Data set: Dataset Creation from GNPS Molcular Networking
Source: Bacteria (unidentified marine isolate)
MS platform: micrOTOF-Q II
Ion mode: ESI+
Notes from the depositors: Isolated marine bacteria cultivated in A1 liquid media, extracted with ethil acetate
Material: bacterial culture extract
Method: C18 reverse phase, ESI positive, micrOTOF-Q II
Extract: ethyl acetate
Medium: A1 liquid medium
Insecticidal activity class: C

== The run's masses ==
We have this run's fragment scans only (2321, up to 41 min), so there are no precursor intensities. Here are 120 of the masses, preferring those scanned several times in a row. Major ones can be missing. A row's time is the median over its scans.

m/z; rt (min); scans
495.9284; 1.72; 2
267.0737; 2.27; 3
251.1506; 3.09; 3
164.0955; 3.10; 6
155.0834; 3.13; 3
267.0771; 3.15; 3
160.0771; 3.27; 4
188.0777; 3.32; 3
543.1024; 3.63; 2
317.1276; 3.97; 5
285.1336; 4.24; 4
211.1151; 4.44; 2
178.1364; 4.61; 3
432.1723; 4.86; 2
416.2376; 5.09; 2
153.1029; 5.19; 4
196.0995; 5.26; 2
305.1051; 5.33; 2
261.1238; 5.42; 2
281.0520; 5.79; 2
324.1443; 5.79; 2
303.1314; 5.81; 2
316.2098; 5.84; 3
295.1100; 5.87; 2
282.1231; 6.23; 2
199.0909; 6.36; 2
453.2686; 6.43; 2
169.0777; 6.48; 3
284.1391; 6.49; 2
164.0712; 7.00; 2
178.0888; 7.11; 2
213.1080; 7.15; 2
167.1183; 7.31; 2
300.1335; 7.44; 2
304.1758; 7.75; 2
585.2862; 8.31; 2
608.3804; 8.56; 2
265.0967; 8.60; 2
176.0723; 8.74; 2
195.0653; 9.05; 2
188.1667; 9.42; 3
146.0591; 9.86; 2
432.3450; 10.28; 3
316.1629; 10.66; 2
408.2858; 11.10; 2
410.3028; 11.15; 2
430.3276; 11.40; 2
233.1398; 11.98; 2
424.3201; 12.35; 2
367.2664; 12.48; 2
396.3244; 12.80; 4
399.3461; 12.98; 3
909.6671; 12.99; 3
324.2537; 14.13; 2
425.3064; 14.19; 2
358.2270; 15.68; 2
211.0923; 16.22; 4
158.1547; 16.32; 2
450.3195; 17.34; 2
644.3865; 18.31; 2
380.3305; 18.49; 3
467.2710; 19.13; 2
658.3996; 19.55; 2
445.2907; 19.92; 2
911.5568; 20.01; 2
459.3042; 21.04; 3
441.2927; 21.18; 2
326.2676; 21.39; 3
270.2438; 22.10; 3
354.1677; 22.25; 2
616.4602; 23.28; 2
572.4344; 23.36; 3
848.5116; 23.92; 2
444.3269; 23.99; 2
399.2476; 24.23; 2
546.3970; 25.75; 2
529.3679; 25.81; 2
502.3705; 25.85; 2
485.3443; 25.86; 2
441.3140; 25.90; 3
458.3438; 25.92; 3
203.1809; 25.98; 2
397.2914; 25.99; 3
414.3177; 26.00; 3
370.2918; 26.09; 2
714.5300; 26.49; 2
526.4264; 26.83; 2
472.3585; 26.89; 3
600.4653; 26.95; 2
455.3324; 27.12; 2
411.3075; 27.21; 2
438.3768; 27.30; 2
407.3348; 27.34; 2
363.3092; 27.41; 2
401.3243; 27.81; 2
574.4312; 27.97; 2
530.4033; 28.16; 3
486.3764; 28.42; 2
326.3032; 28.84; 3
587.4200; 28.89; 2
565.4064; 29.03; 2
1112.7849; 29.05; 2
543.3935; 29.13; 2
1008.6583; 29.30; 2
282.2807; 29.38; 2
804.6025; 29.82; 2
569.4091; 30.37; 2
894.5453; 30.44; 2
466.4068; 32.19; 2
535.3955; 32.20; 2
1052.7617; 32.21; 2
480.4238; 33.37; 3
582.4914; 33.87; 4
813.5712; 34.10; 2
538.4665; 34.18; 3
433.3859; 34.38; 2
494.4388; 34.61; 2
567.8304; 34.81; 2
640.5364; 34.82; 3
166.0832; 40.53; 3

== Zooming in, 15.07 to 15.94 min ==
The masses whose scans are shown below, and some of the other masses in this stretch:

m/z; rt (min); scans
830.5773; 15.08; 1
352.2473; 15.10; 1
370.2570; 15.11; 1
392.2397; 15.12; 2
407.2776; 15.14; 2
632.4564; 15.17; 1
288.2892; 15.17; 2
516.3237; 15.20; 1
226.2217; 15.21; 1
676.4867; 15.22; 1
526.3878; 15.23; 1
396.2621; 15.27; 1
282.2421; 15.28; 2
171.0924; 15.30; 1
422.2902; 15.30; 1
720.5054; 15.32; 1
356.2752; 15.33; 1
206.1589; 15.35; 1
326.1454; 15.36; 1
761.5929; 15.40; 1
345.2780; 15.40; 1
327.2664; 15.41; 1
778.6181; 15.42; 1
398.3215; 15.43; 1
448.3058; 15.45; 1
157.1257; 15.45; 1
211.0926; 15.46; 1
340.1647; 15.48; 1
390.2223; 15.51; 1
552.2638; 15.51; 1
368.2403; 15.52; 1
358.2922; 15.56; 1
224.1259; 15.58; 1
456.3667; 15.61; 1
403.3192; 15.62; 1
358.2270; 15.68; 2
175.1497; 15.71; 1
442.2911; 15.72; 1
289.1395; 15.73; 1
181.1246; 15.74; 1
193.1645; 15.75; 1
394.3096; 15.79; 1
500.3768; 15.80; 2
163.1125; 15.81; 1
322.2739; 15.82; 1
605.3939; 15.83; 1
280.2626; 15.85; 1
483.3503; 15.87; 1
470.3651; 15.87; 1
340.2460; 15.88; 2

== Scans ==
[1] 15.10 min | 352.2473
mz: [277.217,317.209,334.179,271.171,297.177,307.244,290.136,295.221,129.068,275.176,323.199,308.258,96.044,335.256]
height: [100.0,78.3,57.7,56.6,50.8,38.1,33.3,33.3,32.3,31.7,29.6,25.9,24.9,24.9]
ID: Best ion formula, uncertain: C20H34NO4+.

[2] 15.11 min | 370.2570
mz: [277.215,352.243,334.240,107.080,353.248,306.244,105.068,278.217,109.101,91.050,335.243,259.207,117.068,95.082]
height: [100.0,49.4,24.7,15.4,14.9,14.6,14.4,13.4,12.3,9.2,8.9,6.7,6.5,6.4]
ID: Best ion formula, uncertain: C20H36NO5+. Confidence 0.84.

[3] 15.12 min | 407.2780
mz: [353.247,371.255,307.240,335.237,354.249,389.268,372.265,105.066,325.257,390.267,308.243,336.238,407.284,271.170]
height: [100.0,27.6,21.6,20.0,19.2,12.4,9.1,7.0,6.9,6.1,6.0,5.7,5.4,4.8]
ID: The ion is C24H39O5+. Confidence 1.00.

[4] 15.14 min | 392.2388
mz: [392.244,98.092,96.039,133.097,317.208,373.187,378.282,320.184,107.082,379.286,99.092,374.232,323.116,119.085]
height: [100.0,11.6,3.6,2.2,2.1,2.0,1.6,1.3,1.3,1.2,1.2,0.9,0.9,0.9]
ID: Best ion formula, uncertain: C20H35NNaO5+. This ion alone may not settle the call.

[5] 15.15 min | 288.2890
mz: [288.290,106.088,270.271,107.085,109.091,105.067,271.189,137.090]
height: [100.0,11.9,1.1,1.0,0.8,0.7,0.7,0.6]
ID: Best ion formula, uncertain: C17H38NO2+. This scan alone may not settle the call.

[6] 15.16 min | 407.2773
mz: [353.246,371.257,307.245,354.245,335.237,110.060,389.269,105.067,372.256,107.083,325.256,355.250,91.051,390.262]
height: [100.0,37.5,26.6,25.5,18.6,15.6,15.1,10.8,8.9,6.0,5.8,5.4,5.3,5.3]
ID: [M+H]+ of C24H38O5; best candidate, uncertain: 3-alpha-7-beta-12-keto, CC(CCC(=O)O)C1CCC2C3C(O)CC4CC(O)CCC4(C)C3CC(=O)C12C. Confidence 0.61.
Chance of each structure for C24H38O5 [M+H]+: 0.61 3-alpha-7-beta-12-keto, CC(CCC(=O)O)C1CCC2C3C(O)CC4CC(O)CCC4(C)C3CC(=O)C12C | 0.04 3alpha,12beta-Dihydroxy-11-oxo-5beta-cholan-24-oic Acid, CC(CCC(=O)O)C1CCC2C3CCC4CC(O)CCC4(C)C3C(=O)C(O)C12C | 0.03 3alpha,9alpha-Dihydroxy-11-oxo-5beta-cholan-24-oic Acid, CC(CCC(=O)O)C1CCC2C3CCC4CC(O)CCC4(C)C3(O)C(=O)CC12C | 0.03 CC(CCC(=O)O)C1CCC2C3C(O)C(=O)C4CC(O)CCC4(C)C3CCC12C | 0.29 none of these

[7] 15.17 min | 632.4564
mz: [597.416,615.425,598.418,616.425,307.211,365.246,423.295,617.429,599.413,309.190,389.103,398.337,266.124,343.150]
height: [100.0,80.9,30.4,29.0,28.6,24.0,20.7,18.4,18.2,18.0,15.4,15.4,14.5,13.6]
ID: Losses from the precursor: NH3 to 615.425, H2O + NH3 to 597.416.

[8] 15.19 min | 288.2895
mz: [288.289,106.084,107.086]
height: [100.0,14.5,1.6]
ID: The ion is C17H38NO2+. Confidence 0.95.

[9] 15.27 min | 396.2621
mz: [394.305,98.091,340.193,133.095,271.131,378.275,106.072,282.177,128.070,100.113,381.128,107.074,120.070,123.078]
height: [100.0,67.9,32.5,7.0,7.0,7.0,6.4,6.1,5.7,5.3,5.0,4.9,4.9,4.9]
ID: Fragments with one fitting formula: 133.095 C5H13N2O2+, 100.113 C6H14N+.

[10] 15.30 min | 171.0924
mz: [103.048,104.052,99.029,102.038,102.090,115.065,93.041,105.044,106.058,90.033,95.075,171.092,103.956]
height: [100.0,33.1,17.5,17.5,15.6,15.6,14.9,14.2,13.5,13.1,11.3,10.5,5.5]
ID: Best ion formula, uncertain: C11H11N2+. This scan alone may not settle the call. Some main peaks are unassigned, so the spectrum may be mixed.

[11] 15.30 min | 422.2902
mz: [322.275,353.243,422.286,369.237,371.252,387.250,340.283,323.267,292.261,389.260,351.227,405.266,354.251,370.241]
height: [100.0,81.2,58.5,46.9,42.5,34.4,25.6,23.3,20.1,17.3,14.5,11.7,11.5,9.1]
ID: Assigned ions: 387.250 C24H35O4+, 369.237 C24H33O3+, 340.283 C20H38NO3+, 322.275 C20H36NO2+. Best ion formula, uncertain: C24H40NO5+. Confidence 0.84.

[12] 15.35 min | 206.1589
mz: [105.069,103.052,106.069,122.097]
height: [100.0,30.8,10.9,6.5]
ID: Ranked ion formulas (unconfirmed): C10H24NOS+, score 0.40.

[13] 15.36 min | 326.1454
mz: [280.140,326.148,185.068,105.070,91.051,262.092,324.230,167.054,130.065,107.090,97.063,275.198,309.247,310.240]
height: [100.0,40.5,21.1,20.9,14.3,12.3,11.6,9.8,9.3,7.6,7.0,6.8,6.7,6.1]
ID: Losses from the precursor: CH2O2 to 280.140.

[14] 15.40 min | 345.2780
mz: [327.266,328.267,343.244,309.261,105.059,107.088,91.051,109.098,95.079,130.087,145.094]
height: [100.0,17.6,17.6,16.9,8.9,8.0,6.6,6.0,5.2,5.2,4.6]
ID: Best ion formula, uncertain: C23H37O2+. Confidence 0.73.
Chance of each structure for C23H36O2 [M+H]+: 0.32 Dimepregnen, CC(=O)C1C(C)CC2C3CC(C)C4=CC(O)CCC4(C)C3CCC21C | 0.68 none of these

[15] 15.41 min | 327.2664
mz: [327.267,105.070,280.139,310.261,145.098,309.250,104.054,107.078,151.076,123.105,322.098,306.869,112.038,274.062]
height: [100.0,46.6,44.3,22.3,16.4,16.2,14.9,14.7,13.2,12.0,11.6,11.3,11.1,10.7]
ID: Best ion formula, uncertain: C23H35O+. This ion alone may not settle the call. Some main peaks are unassigned, so the spectrum may be mixed.

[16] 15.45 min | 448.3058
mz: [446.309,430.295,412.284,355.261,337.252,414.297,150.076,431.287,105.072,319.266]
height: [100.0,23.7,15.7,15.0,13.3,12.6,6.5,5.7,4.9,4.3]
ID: Fragment formulas: 430.295 C26H40NO4+, 412.284 C26H38NO3+. Best ion formula, uncertain: C26H42NO5+.

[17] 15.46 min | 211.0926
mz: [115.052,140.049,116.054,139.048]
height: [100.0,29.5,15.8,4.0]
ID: Ranked ion formulas (unconfirmed): C10H15N2OS+, score 0.10.

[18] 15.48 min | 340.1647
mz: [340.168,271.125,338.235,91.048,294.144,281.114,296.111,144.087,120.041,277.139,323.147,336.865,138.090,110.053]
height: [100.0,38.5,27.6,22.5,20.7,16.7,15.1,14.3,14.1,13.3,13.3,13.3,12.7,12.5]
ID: Unassigned.

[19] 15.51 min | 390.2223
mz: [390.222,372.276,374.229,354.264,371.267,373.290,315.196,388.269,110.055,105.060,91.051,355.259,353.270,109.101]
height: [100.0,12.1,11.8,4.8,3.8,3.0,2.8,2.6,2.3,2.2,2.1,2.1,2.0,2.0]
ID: Fragments with one fitting formula: 109.101 C8H13+.

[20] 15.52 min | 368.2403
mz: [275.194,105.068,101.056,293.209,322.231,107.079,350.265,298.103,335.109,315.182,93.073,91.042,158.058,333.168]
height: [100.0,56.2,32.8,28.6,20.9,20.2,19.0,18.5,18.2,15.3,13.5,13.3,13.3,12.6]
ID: Ranked ion formulas (unconfirmed): C16H30N7O3+, score 0.08. Losses from the precursor: CH2O2 to 322.231, C2H5NO2 to 293.209. Fragments with one fitting formula: 107.079 C3H11N2O2+.

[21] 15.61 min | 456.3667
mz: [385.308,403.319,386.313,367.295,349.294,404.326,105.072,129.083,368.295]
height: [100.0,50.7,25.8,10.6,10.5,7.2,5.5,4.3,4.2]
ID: [M+NH4]+ of C26H46O5; a weak lead is CC(O)C(O)CCC(C)C1CCC2C3C(O)CC4CC(O)CCC4(C)C3CC(O)C12C or something close to it. Confidence 0.52. Class: Steroids and steroid derivatives.
Chance of each structure for C26H46O5 [M+NH4]+: 0.26 CC(O)C(O)CCC(C)C1CCC2C3C(O)CC4CC(O)CCC4(C)C3CC(O)C12C | 0.15 CC(CCC(O)CCO)C1CCC2C3C(O)CC4CC(O)CCC4(C)C3CC(O)C12C | 0.59 none of these

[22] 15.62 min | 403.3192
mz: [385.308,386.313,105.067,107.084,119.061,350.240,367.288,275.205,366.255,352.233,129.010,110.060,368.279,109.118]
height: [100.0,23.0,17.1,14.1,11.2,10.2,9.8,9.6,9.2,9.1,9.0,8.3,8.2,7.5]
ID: Appears at about the same time as scan 21, and the two masses fit one molecule, C26H46O5, as [M+NH4]+ there and [M+H-2H2O]+ here. That would make the ion C26H43O3+.

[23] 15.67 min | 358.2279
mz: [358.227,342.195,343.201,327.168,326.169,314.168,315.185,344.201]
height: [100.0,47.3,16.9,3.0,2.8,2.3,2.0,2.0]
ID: [M]+ of C24H28N3; best candidate, uncertain: CNc1ccc(C(=C2C=CC(=[N+](C)C)C=C2)c2ccc(N(C)C)cc2)cc1. Confidence 0.56.
Chance of each structure for C24H28N3 [M]+: 0.56 CNc1ccc(C(=C2C=CC(=[N+](C)C)C=C2)c2ccc(N(C)C)cc2)cc1 | 0.44 none of these

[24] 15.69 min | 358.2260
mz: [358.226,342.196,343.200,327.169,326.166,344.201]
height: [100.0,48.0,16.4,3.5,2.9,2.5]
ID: [M]+ of C24H28N3; best candidate, uncertain: CNc1ccc(C(=C2C=CC(=[N+](C)C)C=C2)c2ccc(N(C)C)cc2)cc1. Confidence 0.57.
Chance of each structure for C24H28N3 [M]+: 0.57 CNc1ccc(C(=C2C=CC(=[N+](C)C)C=C2)c2ccc(N(C)C)cc2)cc1 | 0.43 none of these

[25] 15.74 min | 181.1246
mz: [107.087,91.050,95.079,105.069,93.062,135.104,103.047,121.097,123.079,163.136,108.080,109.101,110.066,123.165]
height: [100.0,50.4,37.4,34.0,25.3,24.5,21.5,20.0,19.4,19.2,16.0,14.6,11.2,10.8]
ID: Best ion formula, uncertain: C11H17O2+. This ion alone may not settle the call. Some main peaks are unassigned, so the spectrum may be mixed.

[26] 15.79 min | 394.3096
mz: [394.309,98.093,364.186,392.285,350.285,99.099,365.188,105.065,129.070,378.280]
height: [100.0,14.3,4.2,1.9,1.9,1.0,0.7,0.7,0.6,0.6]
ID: Peaks explained: 378.280 C26H36NO+, 350.285 C25H36N+, 129.070 C10H9+. C27H40NO+; most likely C27H39NO as [M+H]+. No structure assigned.

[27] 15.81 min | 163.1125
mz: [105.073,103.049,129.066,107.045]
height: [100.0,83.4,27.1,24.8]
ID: C11H15O+; most likely C11H14O as [M+H]+. No structure assigned. Some main peaks are unassigned, so the spectrum may be mixed.

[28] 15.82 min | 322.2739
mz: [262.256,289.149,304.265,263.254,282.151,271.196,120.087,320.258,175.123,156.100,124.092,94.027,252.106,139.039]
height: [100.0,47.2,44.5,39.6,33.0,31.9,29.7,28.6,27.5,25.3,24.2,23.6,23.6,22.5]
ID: Best ion formula, uncertain: C20H36NO2+. Some main peaks are unassigned, so the spectrum may be mixed.

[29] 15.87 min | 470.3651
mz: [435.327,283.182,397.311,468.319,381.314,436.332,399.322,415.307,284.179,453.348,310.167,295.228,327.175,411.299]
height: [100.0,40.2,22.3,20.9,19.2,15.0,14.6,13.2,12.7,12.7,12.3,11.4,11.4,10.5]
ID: Losses from the precursor: H2O + NH3 to 435.327.

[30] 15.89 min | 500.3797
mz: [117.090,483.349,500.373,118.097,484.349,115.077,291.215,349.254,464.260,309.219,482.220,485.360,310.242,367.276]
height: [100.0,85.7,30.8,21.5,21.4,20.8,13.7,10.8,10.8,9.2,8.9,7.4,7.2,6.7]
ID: Assigned product ions: 483.349 C24H51O9+, 117.090 C6H13O2+. [M+NH4]+ of C24H50O9; a weak lead is PPG (8), CC(O)COC(C)COC(C)COC(C)COC(C)COC(C)COC(C)COC(C)CO or something close to it. Confidence 0.58.
Chance of each structure for C24H50O9 [M+NH4]+: 0.43 PPG (8), CC(O)COC(C)COC(C)COC(C)COC(C)COC(C)COC(C)COC(C)CO | 0.57 none of these

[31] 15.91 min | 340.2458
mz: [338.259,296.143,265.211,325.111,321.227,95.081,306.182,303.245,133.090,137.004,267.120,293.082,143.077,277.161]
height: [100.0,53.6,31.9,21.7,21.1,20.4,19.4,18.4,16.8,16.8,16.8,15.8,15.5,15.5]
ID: Losses from the precursor: C2H5NO2 to 265.211.

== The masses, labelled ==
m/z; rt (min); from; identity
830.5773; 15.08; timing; probably [2M+NH4]+ of the molecule that gives 407.2776 (tentatively 3-alpha-7-beta-12-keto)
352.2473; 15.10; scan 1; tentatively C20H34NO4+
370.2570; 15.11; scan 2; tentatively C20H36NO5+
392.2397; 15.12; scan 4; tentatively C20H35NNaO5+
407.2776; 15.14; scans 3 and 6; tentatively 3-alpha-7-beta-12-keto, C24H38O5 [M+H]+
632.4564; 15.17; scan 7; unlabelled
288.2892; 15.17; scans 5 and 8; tentatively C17H38NO2+
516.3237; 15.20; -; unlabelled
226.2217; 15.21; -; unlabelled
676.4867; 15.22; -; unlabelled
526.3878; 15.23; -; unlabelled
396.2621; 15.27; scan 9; unlabelled
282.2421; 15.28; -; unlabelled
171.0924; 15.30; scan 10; tentatively C11H11N2+ (the spectrum may be mixed)
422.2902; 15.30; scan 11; tentatively C24H40NO5+
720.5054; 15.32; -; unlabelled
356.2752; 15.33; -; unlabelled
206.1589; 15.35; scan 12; unlabelled
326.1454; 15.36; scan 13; unlabelled
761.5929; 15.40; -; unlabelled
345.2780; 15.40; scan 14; tentatively C23H37O2+
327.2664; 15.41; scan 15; tentatively C23H35O+ (the spectrum may be mixed)
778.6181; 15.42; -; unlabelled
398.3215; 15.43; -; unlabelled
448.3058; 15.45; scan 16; tentatively C26H42NO5+
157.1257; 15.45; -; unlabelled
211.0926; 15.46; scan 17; unlabelled
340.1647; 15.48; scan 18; unlabelled
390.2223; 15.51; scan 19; unlabelled
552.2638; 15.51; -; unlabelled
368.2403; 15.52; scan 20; unlabelled
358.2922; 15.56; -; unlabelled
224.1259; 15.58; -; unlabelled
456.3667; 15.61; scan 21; tentatively CC(O)C(O)CCC(C)C1CCC2C3C(O)CC4CC(O)CCC4(C)C3CC(O)C12C or an isomer, C26H46O5 [M+NH4]+
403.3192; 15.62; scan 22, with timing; probably [M+H-2H2O]+ of the molecule that gives 456.3667 (C26H46O5)
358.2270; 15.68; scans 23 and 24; tentatively CNc1ccc(C(=C2C=CC(=[N+](C)C)C=C2)c2ccc(N(C)C)cc2)cc1, C24H28N3 [M]+, usually a lab contaminant
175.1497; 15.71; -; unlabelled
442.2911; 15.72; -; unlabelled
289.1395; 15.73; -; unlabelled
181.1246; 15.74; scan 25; tentatively C11H17O2+ (the spectrum may be mixed)
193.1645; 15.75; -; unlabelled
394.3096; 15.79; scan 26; probably C27H39NO [M+H]+
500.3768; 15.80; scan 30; tentatively PPG (8) or an isomer, C24H50O9 [M+NH4]+, usually a lab contaminant
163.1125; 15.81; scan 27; probably C11H14O [M+H]+ (the spectrum may be mixed)
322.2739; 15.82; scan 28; tentatively C20H36NO2+ (the spectrum may be mixed)
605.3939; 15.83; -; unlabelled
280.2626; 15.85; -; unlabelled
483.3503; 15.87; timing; probably [M+H]+ of the molecule that gives 500.3768 (tentatively PPG (8) or an isomer), usually a lab contaminant
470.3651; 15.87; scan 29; unlabelled
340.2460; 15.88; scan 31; unlabelled

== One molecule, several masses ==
- At 15.14 min, 2 masses probably come from one molecule, tentatively 3-alpha-7-beta-12-keto (C24H38O5): 407.2776 [M+H]+ and 830.5773 [2M+NH4]+.
- At 15.61 min, 2 masses probably come from one molecule, tentatively CC(O)C(O)CCC(C)C1CCC2C3C(O)CC4CC(O)CCC4(C)C3CC(O)C12C or an isomer (C26H46O5): 456.3667 [M+NH4]+ and 403.3192 [M+H-2H2O]+.
- At 15.80 min, 2 masses probably come from one molecule, tentatively PPG (8) or an isomer (C24H50O9), usually a lab contaminant: 500.3768 [M+NH4]+ and 483.3503 [M+H]+.